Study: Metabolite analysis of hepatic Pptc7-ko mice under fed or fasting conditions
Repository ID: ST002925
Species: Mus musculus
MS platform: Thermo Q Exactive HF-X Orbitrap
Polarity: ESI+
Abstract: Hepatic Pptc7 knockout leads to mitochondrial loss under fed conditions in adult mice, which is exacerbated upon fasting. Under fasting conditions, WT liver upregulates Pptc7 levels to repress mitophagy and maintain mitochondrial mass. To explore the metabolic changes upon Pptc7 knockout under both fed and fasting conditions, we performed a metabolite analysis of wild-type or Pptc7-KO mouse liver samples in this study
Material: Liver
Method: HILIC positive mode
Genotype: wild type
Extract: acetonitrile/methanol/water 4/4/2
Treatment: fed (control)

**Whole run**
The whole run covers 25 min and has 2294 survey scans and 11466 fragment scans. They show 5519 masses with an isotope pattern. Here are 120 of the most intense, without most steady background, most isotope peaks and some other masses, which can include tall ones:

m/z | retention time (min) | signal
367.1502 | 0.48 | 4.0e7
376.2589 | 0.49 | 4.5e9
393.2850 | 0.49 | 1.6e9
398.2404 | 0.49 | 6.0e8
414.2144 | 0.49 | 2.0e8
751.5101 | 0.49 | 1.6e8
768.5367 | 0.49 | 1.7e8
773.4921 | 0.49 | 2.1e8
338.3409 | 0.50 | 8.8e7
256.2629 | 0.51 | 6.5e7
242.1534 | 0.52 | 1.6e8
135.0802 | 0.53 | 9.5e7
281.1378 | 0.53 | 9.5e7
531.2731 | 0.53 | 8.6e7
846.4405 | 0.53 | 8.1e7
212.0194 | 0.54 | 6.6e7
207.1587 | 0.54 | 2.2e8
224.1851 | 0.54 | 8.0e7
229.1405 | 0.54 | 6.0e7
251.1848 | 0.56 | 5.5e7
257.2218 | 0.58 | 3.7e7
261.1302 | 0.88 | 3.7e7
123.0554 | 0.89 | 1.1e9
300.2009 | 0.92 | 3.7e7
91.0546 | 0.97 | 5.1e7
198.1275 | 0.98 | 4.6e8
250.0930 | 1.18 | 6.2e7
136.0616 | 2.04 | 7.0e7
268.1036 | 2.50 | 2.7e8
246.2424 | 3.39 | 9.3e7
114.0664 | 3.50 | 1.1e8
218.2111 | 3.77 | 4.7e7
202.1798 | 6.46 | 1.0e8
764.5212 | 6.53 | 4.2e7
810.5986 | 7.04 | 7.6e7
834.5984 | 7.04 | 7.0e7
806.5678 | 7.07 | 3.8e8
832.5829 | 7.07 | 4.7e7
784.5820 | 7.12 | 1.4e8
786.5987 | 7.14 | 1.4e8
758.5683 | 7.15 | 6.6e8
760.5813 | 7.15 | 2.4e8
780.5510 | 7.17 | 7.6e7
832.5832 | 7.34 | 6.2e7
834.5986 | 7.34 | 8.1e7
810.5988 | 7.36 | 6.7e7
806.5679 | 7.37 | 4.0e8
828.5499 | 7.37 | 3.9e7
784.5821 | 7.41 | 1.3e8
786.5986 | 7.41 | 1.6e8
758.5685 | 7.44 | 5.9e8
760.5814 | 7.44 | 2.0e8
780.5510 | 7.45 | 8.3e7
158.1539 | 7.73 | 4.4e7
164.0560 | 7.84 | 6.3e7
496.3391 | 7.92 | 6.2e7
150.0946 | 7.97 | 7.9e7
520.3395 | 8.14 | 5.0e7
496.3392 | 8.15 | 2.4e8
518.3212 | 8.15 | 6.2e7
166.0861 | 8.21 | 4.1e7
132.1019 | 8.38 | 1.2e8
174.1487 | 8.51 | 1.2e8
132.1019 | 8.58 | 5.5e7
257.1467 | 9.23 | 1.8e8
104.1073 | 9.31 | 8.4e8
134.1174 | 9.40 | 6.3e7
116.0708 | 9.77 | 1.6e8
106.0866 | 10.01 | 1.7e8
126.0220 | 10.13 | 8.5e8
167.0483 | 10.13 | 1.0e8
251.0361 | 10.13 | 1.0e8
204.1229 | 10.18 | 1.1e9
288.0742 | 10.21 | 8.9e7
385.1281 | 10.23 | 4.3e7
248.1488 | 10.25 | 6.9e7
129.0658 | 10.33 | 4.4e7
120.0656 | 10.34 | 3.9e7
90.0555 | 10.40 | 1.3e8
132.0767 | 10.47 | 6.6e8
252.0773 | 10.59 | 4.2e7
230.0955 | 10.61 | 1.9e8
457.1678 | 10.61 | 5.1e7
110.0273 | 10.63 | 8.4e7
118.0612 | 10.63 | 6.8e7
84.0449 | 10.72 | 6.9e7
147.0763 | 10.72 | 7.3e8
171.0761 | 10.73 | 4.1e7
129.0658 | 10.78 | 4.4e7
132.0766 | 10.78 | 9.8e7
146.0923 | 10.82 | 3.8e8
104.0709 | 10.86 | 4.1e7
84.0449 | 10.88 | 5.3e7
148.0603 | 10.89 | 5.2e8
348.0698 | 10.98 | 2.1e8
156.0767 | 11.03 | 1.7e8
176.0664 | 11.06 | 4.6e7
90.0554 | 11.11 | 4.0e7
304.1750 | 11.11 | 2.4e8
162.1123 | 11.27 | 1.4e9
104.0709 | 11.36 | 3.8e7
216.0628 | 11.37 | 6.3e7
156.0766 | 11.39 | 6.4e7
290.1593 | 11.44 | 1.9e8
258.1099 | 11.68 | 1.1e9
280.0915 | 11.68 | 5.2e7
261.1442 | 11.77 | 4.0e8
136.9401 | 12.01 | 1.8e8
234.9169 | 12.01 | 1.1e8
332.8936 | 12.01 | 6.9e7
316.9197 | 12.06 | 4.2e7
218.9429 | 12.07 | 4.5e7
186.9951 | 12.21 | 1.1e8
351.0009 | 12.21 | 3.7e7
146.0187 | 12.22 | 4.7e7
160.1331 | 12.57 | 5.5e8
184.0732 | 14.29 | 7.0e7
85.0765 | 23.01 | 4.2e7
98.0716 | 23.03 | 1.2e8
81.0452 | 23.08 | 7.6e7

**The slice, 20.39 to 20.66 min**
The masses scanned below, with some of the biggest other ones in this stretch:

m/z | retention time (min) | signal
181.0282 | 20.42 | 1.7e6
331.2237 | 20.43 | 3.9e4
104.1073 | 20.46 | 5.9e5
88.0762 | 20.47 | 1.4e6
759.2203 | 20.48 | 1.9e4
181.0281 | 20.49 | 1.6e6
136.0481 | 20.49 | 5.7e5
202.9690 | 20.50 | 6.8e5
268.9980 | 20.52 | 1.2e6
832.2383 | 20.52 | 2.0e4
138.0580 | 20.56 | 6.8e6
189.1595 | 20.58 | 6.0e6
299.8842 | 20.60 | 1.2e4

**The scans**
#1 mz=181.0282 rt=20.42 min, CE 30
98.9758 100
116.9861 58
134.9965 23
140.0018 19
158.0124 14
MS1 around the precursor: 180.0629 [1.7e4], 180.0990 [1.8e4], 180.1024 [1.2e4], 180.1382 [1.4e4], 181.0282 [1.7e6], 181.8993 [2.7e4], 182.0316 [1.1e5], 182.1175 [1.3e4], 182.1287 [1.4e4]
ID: Probably not a sample metabolite as such: calcium adduct ion, CaC6H9N2O2+. (p = 0.89)

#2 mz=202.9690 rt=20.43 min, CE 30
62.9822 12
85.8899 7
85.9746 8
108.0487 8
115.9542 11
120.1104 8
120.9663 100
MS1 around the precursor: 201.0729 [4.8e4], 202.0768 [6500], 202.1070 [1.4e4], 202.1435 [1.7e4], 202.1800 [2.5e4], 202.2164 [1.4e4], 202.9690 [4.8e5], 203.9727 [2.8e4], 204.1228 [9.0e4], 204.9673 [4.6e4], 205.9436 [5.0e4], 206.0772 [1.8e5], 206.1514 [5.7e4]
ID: Reads as inorganic or metal-containing ion. (p = 0.80)

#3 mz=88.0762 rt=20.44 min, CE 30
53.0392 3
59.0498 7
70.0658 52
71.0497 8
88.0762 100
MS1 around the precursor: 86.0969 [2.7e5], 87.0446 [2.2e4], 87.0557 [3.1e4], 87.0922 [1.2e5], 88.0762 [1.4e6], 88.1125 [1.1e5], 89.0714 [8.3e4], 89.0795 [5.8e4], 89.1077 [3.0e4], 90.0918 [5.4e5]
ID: Likely formula C4H9NO ([M+H]+, ion C4H10NO+). (p = 0.87).
Possible structures for C4H9NO [M+H]+ (probability): 3-aminobut-3-en-2-ol, C=C(N)C(C)O: 12%; 1-aminobut-3-en-1-ol, C=CCC(N)O: 4%; 2-methylazetidin-2-ol, CC1(O)CCN1: 4%; something else: 80%
Annotated peaks: 53.0392: C4H5+; 59.0498: C3H7O+; 70.0658: C4H8N+; 71.0497: C4H7O+; 88.0762: precursor

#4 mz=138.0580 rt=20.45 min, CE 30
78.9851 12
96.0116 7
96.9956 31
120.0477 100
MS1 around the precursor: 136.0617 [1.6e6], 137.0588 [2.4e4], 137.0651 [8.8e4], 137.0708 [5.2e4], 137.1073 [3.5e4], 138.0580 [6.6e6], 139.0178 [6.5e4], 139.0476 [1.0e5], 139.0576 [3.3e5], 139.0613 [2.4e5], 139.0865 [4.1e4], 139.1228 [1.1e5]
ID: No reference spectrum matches. Formula: undetermined. Precursor loses H2O to 120.0477, C3H9N to 78.9851.

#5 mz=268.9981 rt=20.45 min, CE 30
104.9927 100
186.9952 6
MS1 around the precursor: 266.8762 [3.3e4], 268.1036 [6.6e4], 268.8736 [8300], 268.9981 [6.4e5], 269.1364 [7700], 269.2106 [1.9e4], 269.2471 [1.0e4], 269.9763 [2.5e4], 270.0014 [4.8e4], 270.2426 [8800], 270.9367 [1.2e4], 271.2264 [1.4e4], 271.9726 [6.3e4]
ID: Probably not a sample metabolite as such: salt cluster ion, C6H9O6Na4+. (p = 0.97)

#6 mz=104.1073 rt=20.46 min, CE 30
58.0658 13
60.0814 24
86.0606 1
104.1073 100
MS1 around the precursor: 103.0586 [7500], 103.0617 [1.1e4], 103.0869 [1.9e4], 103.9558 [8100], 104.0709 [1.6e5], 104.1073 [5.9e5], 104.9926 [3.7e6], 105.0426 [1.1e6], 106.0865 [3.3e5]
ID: Tentatively Choline, C[N+](C)(C)CCO or a related isomer (C5H14NO, [M]+). (p = 0.68). Class: Organonitrogen compounds.
Possible structures for C5H14NO [M]+ (probability): Choline, C[N+](C)(C)CCO: 48%; something else: 52%
Annotated peaks: 58.0658: C3H8N+; 60.0814: C3H10N+; 104.1073: precursor

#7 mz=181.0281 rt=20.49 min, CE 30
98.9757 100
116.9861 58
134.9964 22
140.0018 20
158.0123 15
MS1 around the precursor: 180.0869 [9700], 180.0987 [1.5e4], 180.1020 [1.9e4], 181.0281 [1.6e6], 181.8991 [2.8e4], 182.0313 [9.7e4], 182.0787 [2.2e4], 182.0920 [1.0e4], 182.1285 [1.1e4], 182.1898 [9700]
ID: Probably not a sample metabolite as such: calcium adduct ion, CaC6H9N2O2+. (p = 0.89)

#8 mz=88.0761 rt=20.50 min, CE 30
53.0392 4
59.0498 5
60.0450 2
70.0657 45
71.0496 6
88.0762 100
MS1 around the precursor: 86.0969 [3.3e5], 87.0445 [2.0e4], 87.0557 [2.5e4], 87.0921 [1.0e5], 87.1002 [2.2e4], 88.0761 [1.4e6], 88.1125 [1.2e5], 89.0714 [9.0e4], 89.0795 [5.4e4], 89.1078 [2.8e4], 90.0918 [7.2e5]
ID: Likely formula C4H9NO ([M+H]+, ion C4H10NO+). (p = 0.87).
Possible structures for C4H9NO [M+H]+ (probability): 3-aminobut-3-en-2-ol, C=C(N)C(C)O: 12%; 1-aminobut-3-en-1-ol, C=CCC(N)O: 4%; 2-methylazetidin-2-ol, CC1(O)CCN1: 4%; something else: 80%
Annotated peaks: 53.0392: C4H5+; 59.0498: C3H7O+; 60.0450: C2H6NO+; 70.0657: C4H8N+; 71.0496: C4H7O+; 88.0762: precursor

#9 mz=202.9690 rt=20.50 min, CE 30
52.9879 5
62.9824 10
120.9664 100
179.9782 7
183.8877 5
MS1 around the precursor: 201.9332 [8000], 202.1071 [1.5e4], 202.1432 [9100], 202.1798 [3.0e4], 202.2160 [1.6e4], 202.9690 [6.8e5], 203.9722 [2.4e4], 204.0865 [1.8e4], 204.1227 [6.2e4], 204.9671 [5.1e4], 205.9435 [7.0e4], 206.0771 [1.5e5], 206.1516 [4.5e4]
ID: Probably not a sample metabolite as such: salt cluster ion, C4H6O4Na2K+. (p = 0.96)

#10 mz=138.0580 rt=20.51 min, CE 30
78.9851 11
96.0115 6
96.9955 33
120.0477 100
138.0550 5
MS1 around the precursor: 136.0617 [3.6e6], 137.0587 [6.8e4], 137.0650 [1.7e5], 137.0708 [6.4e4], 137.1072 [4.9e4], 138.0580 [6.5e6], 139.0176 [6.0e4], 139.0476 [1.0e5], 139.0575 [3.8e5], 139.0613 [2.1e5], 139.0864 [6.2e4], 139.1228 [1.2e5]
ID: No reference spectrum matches. Formula: undetermined. Precursor loses H2O to 120.0477, C3H9N to 78.9851.

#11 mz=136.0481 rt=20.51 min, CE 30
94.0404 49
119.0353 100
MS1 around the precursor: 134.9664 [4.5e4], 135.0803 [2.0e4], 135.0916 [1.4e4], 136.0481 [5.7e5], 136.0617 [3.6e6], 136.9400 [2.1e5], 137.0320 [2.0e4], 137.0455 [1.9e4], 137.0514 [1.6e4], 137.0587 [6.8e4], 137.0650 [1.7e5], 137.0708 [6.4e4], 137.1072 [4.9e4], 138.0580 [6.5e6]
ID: Composition C4H7N3NaO+; not identified further. This ion alone may not settle the call. The spectrum may be mixed.

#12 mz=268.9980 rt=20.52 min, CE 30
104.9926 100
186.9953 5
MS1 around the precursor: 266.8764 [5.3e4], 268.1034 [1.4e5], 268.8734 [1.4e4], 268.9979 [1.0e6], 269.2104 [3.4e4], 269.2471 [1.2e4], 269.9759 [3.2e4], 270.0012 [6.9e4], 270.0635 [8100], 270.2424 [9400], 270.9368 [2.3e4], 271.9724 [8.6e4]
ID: Probably not a sample metabolite as such: salt cluster ion, C6H9O6Na4+. (p = 0.97)

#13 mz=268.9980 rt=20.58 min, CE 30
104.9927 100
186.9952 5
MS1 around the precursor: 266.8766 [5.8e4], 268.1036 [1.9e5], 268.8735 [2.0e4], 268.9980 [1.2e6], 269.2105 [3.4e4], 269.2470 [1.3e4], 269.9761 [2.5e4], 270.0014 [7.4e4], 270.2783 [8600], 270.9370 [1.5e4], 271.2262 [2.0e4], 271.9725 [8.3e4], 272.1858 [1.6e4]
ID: Probably not a sample metabolite as such: salt cluster ion, C6H9O6Na4+. (p = 0.97)

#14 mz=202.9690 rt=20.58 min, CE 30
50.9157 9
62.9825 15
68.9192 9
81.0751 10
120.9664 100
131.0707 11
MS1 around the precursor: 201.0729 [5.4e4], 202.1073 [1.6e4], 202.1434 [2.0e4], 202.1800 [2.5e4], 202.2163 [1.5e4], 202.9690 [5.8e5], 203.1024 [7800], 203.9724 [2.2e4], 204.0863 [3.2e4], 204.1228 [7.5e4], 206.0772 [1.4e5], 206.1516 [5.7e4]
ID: Probably not a sample metabolite as such: salt cluster ion, C4H6O4Na2K+. (p = 0.97)

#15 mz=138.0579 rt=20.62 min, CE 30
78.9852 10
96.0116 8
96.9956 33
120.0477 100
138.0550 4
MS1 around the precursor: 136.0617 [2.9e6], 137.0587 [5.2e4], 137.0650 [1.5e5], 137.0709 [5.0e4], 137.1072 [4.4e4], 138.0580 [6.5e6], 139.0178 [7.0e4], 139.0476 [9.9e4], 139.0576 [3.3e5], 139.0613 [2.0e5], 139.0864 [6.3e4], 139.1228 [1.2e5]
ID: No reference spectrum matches. Formula: undetermined. Precursor loses H2O to 120.0477, C3H9N to 78.9852.

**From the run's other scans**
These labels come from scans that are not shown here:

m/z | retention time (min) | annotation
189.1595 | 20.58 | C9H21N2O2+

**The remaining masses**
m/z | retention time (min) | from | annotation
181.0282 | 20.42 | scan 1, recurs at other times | probably a calcium adduct ion (perhaps background, or a peak's tail)
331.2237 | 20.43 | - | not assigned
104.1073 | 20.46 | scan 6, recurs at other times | tentatively Choline or an isomer, C5H14NO [M]+ (perhaps background, or a peak's tail)
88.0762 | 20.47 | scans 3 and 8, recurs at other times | probably C4H9NO [M+H]+ (perhaps background, or a peak's tail)
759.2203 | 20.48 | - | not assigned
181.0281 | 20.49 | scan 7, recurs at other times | probably a calcium adduct ion (perhaps background, or a peak's tail)
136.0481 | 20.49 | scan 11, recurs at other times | probably C4H7N3NaO+ (the spectrum may be mixed) (perhaps background, or a peak's tail)
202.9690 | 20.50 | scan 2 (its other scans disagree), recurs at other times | probably an inorganic or metal-containing ion (perhaps background, or a peak's tail)
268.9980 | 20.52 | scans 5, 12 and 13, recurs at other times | probably a salt cluster ion (perhaps background, or a peak's tail)
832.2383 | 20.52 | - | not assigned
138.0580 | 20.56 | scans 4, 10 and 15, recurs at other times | not assigned (perhaps background, or a peak's tail)
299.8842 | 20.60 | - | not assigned